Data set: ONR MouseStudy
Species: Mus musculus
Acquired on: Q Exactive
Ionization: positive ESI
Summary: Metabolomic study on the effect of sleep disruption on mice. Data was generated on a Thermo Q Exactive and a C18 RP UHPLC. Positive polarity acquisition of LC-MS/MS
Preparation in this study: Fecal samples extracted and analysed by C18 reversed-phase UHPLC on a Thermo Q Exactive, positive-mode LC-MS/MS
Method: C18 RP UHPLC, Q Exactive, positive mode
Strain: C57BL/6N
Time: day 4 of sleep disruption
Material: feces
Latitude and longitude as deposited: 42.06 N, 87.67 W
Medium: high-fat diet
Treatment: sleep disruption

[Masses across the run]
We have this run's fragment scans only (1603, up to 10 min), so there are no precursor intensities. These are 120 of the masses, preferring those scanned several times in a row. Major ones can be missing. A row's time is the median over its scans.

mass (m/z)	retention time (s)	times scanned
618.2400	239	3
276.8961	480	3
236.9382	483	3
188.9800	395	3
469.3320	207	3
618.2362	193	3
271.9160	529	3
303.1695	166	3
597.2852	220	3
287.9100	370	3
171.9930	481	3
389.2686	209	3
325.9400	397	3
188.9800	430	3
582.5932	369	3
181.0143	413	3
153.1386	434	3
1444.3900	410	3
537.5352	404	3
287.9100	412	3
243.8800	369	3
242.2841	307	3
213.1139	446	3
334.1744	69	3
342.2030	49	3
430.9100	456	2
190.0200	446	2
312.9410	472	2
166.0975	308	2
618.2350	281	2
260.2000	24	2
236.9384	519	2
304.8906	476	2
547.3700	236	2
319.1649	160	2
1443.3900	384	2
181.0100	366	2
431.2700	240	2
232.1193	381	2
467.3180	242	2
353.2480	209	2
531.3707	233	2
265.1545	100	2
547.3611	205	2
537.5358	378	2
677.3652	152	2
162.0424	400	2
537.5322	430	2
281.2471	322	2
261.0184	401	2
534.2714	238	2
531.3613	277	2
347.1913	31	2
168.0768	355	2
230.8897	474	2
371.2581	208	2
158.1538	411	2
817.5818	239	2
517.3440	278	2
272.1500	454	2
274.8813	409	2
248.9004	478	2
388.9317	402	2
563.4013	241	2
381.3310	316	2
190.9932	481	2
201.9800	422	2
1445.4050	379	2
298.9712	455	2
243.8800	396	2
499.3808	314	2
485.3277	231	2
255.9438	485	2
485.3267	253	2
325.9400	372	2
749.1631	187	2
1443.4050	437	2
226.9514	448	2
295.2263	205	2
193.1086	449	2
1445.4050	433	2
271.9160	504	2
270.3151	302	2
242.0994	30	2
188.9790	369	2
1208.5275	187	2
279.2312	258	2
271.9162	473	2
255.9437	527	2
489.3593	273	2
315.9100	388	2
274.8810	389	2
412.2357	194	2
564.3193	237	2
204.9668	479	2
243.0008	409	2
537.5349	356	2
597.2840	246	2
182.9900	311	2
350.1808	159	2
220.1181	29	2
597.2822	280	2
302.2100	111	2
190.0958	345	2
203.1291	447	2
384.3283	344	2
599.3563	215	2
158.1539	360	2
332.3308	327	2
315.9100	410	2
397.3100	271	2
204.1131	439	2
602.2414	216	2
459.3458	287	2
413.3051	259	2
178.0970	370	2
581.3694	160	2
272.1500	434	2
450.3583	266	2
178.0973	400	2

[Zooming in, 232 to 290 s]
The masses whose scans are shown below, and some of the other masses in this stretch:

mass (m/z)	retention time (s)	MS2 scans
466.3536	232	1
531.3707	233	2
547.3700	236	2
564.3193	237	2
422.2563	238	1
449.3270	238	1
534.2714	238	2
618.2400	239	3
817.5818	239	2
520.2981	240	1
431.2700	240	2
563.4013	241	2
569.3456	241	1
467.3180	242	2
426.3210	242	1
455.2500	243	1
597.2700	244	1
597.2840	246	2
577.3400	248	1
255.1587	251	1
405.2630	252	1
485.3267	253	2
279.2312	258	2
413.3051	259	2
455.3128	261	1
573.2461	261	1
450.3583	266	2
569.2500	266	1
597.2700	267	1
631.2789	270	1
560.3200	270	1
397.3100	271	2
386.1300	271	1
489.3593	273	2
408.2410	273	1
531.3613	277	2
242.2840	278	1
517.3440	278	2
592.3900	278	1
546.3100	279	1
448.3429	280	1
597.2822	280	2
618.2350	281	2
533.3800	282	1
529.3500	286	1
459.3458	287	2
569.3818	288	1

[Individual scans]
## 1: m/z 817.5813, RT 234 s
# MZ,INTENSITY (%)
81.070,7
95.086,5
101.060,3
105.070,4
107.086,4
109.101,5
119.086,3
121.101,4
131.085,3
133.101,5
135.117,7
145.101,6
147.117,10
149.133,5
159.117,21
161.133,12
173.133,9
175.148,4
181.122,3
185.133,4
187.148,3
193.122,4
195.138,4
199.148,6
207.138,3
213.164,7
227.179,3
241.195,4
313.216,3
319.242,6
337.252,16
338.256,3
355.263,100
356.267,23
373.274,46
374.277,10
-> The ion is C48H81O10+. Likely class: Steroids and steroid derivatives.
Annotated peaks:
81.070 C6H9+
95.086 C7H11+
105.070 C8H9+
107.086 C8H11+
109.101 C8H13+
121.101 C9H13+
133.101 C10H13+
135.117 C10H15+
145.101 C11H13+
147.117 C11H15+
149.133 C11H17+
159.117 C12H15+
161.133 C12H17+
173.133 C13H17+
175.148 C13H19+
199.148 C15H19+
213.164 C16H21+
319.242 C24H31+
337.252 C24H33O+
355.263 C24H35O2+
373.274 C24H37O3+

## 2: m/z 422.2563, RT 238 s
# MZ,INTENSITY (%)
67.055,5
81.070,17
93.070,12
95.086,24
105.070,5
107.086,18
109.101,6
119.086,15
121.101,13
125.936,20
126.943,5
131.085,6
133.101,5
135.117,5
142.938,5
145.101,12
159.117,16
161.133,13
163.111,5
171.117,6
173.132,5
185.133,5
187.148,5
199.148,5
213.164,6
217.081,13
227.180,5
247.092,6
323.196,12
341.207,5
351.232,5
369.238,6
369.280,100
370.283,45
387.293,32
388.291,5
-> Low-mass fragments fit 171.117 C13H15+, 161.133 C12H17+, 159.117 C12H15+, 145.101 C11H13+, 135.117 C10H15+, 133.101 C10H13+, 131.085 C10H11+, 121.101 C9H13+, 119.086 C9H11+, 109.101 C8H13+, 107.086 C8H11+, 105.070 C8H9+, 95.086 C7H11+, 93.070 C7H9+, 81.070 C6H9+, 67.055 C5H7+.

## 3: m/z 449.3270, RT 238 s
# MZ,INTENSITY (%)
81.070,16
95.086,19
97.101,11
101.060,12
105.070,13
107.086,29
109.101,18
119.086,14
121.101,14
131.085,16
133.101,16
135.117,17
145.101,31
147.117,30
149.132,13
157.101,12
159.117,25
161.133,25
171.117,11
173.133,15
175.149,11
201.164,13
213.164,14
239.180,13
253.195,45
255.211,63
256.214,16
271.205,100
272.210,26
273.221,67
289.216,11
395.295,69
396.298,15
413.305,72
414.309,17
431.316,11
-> Level 3: related to the [M+H-2H2O]+ ion of 5beta-Bufol, CC(CCCC(C)(O)CO)C1CCC2C3C(O)CC4CC(O)CCC4(C)C3CC(O)C12C, with +O2 (+31.9898 Da). (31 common, 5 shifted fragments) That gives C27H45O5+. The scaffold is a hypothesis.
Annotated peaks:
95.086 C7H11+
105.070 C8H9+
107.086 C8H11+
109.101 C8H13+
119.086 C9H11+
121.101 C9H13+
131.085 C10H11+
133.101 C10H13+
135.117 C10H15+
145.101 C11H13+
147.117 C11H15+
149.132 C11H17+
157.101 C12H13+
159.117 C12H15+
161.133 C12H17+
171.117 C13H15+
173.133 C13H17+
175.149 C13H19+
201.164 C15H21+
213.164 C16H21+
239.180 C18H23+
255.211 C19H27+
271.205 C19H27O+
273.221 C19H29O+
395.295 C27H39O2+
413.305 C27H41O3+
431.316 C27H43O4+

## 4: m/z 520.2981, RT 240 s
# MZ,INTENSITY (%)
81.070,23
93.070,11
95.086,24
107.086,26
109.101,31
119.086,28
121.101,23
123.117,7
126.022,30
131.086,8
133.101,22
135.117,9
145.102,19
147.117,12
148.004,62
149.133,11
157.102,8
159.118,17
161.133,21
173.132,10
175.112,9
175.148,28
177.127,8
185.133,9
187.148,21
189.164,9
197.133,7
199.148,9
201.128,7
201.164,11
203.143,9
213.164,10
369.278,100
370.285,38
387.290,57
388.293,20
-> Low-mass fragments fit 173.132 C13H17+, 161.133 C12H17+, 159.118 C12H15+, 157.102 C12H13+, 149.133 C11H17+, 147.117 C11H15+, 145.102 C11H13+, 135.117 C10H15+, 133.101 C10H13+, 131.086 C10H11+, 123.117 C9H15+, 121.101 C9H13+, 119.086 C9H11+, 109.101 C8H13+, 107.086 C8H11+, 95.086 C7H11+, 93.070 C7H9+, 81.070 C6H9+.

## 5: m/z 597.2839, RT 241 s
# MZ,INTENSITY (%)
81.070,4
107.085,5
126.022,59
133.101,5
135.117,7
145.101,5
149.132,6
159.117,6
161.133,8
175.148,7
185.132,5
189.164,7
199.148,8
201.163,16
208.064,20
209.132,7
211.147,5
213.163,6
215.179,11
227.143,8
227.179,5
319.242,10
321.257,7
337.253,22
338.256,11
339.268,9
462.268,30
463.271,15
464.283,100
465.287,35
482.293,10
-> Low-mass fragments fit 161.133 C12H17+, 159.117 C12H15+, 149.132 C11H17+, 135.117 C10H15+.

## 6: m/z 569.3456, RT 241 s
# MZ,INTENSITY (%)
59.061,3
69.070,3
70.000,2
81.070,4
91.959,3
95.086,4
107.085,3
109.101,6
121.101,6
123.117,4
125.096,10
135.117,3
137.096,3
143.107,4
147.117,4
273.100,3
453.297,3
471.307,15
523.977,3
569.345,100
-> Low-mass fragments fit 147.117 C11H15+, 135.117 C10H15+, 123.117 C9H15+, 121.101 C9H13+, 109.101 C8H13+, 107.085 C8H11+, 95.086 C7H11+, 81.070 C6H9+, 69.070 C5H9+, 59.061 C2H7N2+. Tentative formulas, best first: C29H49N2O9+, score 0.09.

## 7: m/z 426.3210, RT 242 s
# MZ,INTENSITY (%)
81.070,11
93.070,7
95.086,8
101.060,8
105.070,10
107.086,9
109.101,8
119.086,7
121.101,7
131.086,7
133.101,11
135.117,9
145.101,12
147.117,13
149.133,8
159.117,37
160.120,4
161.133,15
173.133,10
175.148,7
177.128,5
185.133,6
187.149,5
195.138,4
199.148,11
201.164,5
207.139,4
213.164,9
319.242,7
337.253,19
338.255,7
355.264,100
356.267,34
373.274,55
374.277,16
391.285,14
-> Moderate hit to cholic acid, CC(CCC(=O)O)C1CCC2C3C(O)CC4CC(O)CCC4(C)C3CC(O)C12C; C24H40O5 as [M+NH4]+. The formula is firmer than the structure.
Annotated peaks:
81.070 C6H9+
93.070 C7H9+
95.086 C7H11+
101.060 C5H9O2+
105.070 C8H9+
107.086 C8H11+
119.086 C9H11+
121.101 C9H13+
131.086 C10H11+
133.101 C10H13+
135.117 C10H15+
145.101 C11H13+
147.117 C11H15+
159.117 C12H15+
161.133 C12H17+
173.133 C13H17+
185.133 C14H17+
199.148 C15H19+
213.164 C16H21+
337.253 C24H33O+
355.264 C24H35O2+
373.274 C24H37O3+
391.285 C24H39O4+

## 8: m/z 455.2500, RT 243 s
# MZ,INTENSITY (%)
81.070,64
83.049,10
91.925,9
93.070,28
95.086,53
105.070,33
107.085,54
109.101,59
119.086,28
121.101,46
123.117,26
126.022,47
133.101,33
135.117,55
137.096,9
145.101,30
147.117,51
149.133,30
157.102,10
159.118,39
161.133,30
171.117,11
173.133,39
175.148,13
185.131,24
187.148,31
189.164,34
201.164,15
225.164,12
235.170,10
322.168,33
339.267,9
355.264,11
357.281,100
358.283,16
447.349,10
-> Likely CC(CCC(=O)O)C1CCC2C3CCC4CC(OS(=O)(=O)O)CCC4(C)C3CC(O)C12C or a close isomer (C24H40O7S, [M+H-H2O]+). Likely class: Steroids and steroid derivatives.
Annotated peaks:
81.070 C6H9+
83.049 C5H7O+
93.070 C7H9+
95.086 C7H11+
105.070 C8H9+
107.085 C8H11+
109.101 C8H13+
119.086 C9H11+
121.101 C9H13+
123.117 C9H15+
133.101 C10H13+
135.117 C10H15+
137.096 C9H13O+
145.101 C11H13+
147.117 C11H15+
149.133 C11H17+
157.102 C12H13+
159.118 C12H15+
161.133 C12H17+
171.117 C13H15+
173.133 C13H17+
175.148 C13H19+
185.131 C14H17+
187.148 C14H19+
189.164 C14H21+
201.164 C15H21+
225.164 C17H21+
235.170 C15H23O2+
355.264 C24H35O2+
357.281 C24H37O2+
Candidates for C24H40O7S [M+H-H2O]+, with the chance of each:
CC(CCC(=O)O)C1CCC2C3CCC4CC(OS(=O)(=O)O)CCC4(C)C3CC(O)C12C (0.17)
deoxycholic acid sulfate, CC(CCC(=O)OS(=O)(=O)O)C1CCC2C3C(O)CC4CCCCC4(C)C3CC(O)C12C (0.03)
not listed (0.80)

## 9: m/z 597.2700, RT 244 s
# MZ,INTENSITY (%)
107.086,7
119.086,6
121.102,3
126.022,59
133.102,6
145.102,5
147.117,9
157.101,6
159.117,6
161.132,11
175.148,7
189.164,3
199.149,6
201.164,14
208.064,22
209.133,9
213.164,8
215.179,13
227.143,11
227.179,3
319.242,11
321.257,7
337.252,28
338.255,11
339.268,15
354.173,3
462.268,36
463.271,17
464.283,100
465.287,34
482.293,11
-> Low-mass fragments fit 161.132 C12H17+, 159.117 C12H15+, 157.101 C12H13+, 147.117 C11H15+, 133.102 C10H13+, 119.086 C9H11+, 107.086 C8H11+.

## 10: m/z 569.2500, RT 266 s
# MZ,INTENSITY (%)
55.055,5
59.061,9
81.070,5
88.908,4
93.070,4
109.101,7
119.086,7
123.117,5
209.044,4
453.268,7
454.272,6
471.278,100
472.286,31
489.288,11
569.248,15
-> Low-mass fragments fit 119.086 C9H11+, 109.101 C8H13+, 59.061 C2H7N2+, 55.055 C4H7+.

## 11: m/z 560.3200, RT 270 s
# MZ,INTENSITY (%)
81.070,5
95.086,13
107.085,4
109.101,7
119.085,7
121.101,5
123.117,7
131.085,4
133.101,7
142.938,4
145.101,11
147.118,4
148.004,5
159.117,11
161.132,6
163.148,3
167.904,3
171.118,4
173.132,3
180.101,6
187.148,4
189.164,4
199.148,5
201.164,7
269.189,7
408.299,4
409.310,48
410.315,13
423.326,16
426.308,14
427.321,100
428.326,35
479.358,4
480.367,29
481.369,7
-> The ion is C28H50NO8S+.

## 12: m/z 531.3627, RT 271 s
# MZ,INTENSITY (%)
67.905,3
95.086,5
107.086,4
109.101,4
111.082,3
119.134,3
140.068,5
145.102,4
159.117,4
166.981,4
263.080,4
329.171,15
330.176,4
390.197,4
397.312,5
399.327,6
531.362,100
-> Low-mass fragments fit 159.117 C12H15+, 145.102 C11H13+, 109.101 C8H13+, 107.086 C8H11+, 95.086 C7H11+.

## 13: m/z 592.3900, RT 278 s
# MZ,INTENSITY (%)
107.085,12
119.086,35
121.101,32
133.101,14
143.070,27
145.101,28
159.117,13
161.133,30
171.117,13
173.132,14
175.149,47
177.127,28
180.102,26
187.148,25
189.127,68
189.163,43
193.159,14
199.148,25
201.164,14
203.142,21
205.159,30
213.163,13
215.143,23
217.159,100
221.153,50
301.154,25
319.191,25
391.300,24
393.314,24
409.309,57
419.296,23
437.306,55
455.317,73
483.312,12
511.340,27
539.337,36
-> Low-mass fragments fit 173.132 C13H17+, 171.117 C13H15+, 161.133 C12H17+, 159.117 C12H15+, 145.101 C11H13+, 133.101 C10H13+, 121.101 C9H13+, 119.086 C9H11+, 107.085 C8H11+.

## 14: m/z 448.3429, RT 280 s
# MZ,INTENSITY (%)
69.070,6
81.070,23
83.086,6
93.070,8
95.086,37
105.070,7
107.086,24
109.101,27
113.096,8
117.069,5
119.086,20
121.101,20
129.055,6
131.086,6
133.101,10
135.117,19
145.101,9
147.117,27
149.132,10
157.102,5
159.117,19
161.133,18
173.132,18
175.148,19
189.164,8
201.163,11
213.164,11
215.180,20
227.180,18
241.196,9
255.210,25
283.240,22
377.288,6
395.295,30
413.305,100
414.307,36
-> Tentative composition C27H46NO4+.
Annotated peaks:
69.070 C5H9+
81.070 C6H9+
83.086 C6H11+
93.070 C7H9+
95.086 C7H11+
105.070 C8H9+
107.086 C8H11+
109.101 C8H13+
113.096 C7H13O+
117.069 C9H9+
119.086 C9H11+
121.101 C9H13+
129.055 C6H9O3+
131.086 C10H11+
133.101 C10H13+
135.117 C10H15+
145.101 C11H13+
147.117 C11H15+
149.132 C11H17+
157.102 C12H13+
159.117 C12H15+
161.133 C12H17+
173.132 C13H17+
175.148 C13H19+
189.164 C14H21+
201.163 C15H21+
213.164 C16H21+
215.180 C16H23+
227.180 C17H23+
241.196 C18H25+
255.210 C19H27+
395.295 C27H39O2+
413.305 C27H41O3+

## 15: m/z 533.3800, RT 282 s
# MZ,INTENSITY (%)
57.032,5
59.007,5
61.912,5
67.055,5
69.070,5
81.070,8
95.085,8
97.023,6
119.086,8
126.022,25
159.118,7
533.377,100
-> Low-mass fragments fit 159.118 C12H15+, 119.086 C9H11+, 95.085 C7H11+, 81.070 C6H9+, 69.070 C5H9+, 67.055 C5H7+.

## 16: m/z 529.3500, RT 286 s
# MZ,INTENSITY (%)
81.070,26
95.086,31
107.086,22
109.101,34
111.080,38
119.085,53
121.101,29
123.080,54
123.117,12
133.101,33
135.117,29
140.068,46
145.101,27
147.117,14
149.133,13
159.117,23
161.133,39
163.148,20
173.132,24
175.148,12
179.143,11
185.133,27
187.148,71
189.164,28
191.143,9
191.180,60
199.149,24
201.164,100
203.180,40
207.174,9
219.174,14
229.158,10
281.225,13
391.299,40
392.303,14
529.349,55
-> Tentative composition C32H49O6+. This spectrum alone may not be enough to confirm it.
Annotated peaks:
81.070 C6H9+
95.086 C7H11+
107.086 C8H11+
109.101 C8H13+
111.080 C7H11O+
119.085 C9H11+
121.101 C9H13+
123.080 C8H11O+
123.117 C9H15+
133.101 C10H13+
135.117 C10H15+
145.101 C11H13+
147.117 C11H15+
149.133 C11H17+
159.117 C12H15+
161.133 C12H17+
163.148 C12H19+
173.132 C13H17+
175.148 C13H19+
179.143 C12H19O+
185.133 C14H17+
187.148 C14H19+
189.164 C14H21+
191.143 C13H19O+
191.180 C14H23+
199.149 C15H19+
201.164 C15H21+
203.180 C15H23+
207.174 C14H23O+
219.174 C15H23O+
229.158 C16H21O+
281.225 C21H29+
391.299 C28H39O+
529.349 C32H49O6+ precursor

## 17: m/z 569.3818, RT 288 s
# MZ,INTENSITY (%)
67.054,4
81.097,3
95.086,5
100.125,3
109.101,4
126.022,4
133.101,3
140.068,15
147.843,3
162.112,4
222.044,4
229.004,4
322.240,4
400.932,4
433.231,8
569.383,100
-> Low-mass fragments fit 133.101 C10H13+, 109.101 C8H13+, 95.086 C7H11+, 67.054 C5H7+.

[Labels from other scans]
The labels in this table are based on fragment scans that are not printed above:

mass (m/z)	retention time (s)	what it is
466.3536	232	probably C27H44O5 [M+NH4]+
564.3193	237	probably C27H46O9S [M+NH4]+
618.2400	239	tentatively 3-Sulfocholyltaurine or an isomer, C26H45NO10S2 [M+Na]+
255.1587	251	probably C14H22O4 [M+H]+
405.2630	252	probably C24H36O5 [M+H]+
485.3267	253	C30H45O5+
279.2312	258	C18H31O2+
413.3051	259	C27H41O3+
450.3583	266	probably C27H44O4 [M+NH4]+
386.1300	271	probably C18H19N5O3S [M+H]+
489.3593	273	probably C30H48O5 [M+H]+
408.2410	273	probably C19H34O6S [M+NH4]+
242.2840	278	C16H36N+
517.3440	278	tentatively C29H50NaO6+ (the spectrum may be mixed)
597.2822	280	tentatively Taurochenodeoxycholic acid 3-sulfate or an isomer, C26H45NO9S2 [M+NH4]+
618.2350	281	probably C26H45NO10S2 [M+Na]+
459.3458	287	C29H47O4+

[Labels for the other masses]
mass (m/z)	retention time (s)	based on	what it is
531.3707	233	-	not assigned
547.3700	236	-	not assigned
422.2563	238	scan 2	not assigned
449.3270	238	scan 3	C27H45O5+
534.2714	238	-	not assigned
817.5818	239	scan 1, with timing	probably [2M+H]+ of the molecule that gives 426.3210 (tentatively cholic acid or an isomer)
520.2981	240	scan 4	not assigned
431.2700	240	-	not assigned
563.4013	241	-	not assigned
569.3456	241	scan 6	not assigned
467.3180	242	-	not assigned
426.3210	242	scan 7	tentatively cholic acid or an isomer, C24H40O5 [M+NH4]+
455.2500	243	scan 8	likely CC(CCC(=O)O)C1CCC2C3CCC4CC(OS(=O)(=O)O)CCC4(C)C3CC(O)C12C or an isomer, C24H40O7S [M+H-H2O]+
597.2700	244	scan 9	not assigned
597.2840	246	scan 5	not assigned
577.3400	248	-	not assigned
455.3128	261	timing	probably [M+Na]+ of the molecule that gives 450.3583 (C27H44O4)
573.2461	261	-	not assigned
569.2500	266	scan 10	not assigned
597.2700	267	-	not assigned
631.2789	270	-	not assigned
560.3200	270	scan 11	probably C28H50NO8S+
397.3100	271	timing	probably [M+H-2H2O]+ of the molecule that gives 450.3583 (C27H44O4)
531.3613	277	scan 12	not assigned
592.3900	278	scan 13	not assigned
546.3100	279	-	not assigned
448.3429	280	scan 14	tentatively C27H46NO4+
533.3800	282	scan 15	not assigned
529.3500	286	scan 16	tentatively C32H49O6+
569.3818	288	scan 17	not assigned

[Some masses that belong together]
- At 242 s, 2 masses probably come from one molecule, tentatively cholic acid or an isomer (C24H40O5): 426.3210 [M+NH4]+ and 817.5818 [2M+H]+.
- At 266 s, 3 masses probably come from one molecule, C27H44O4: 450.3583 [M+NH4]+, 455.3128 [M+Na]+ and 397.3100 [M+H-2H2O]+.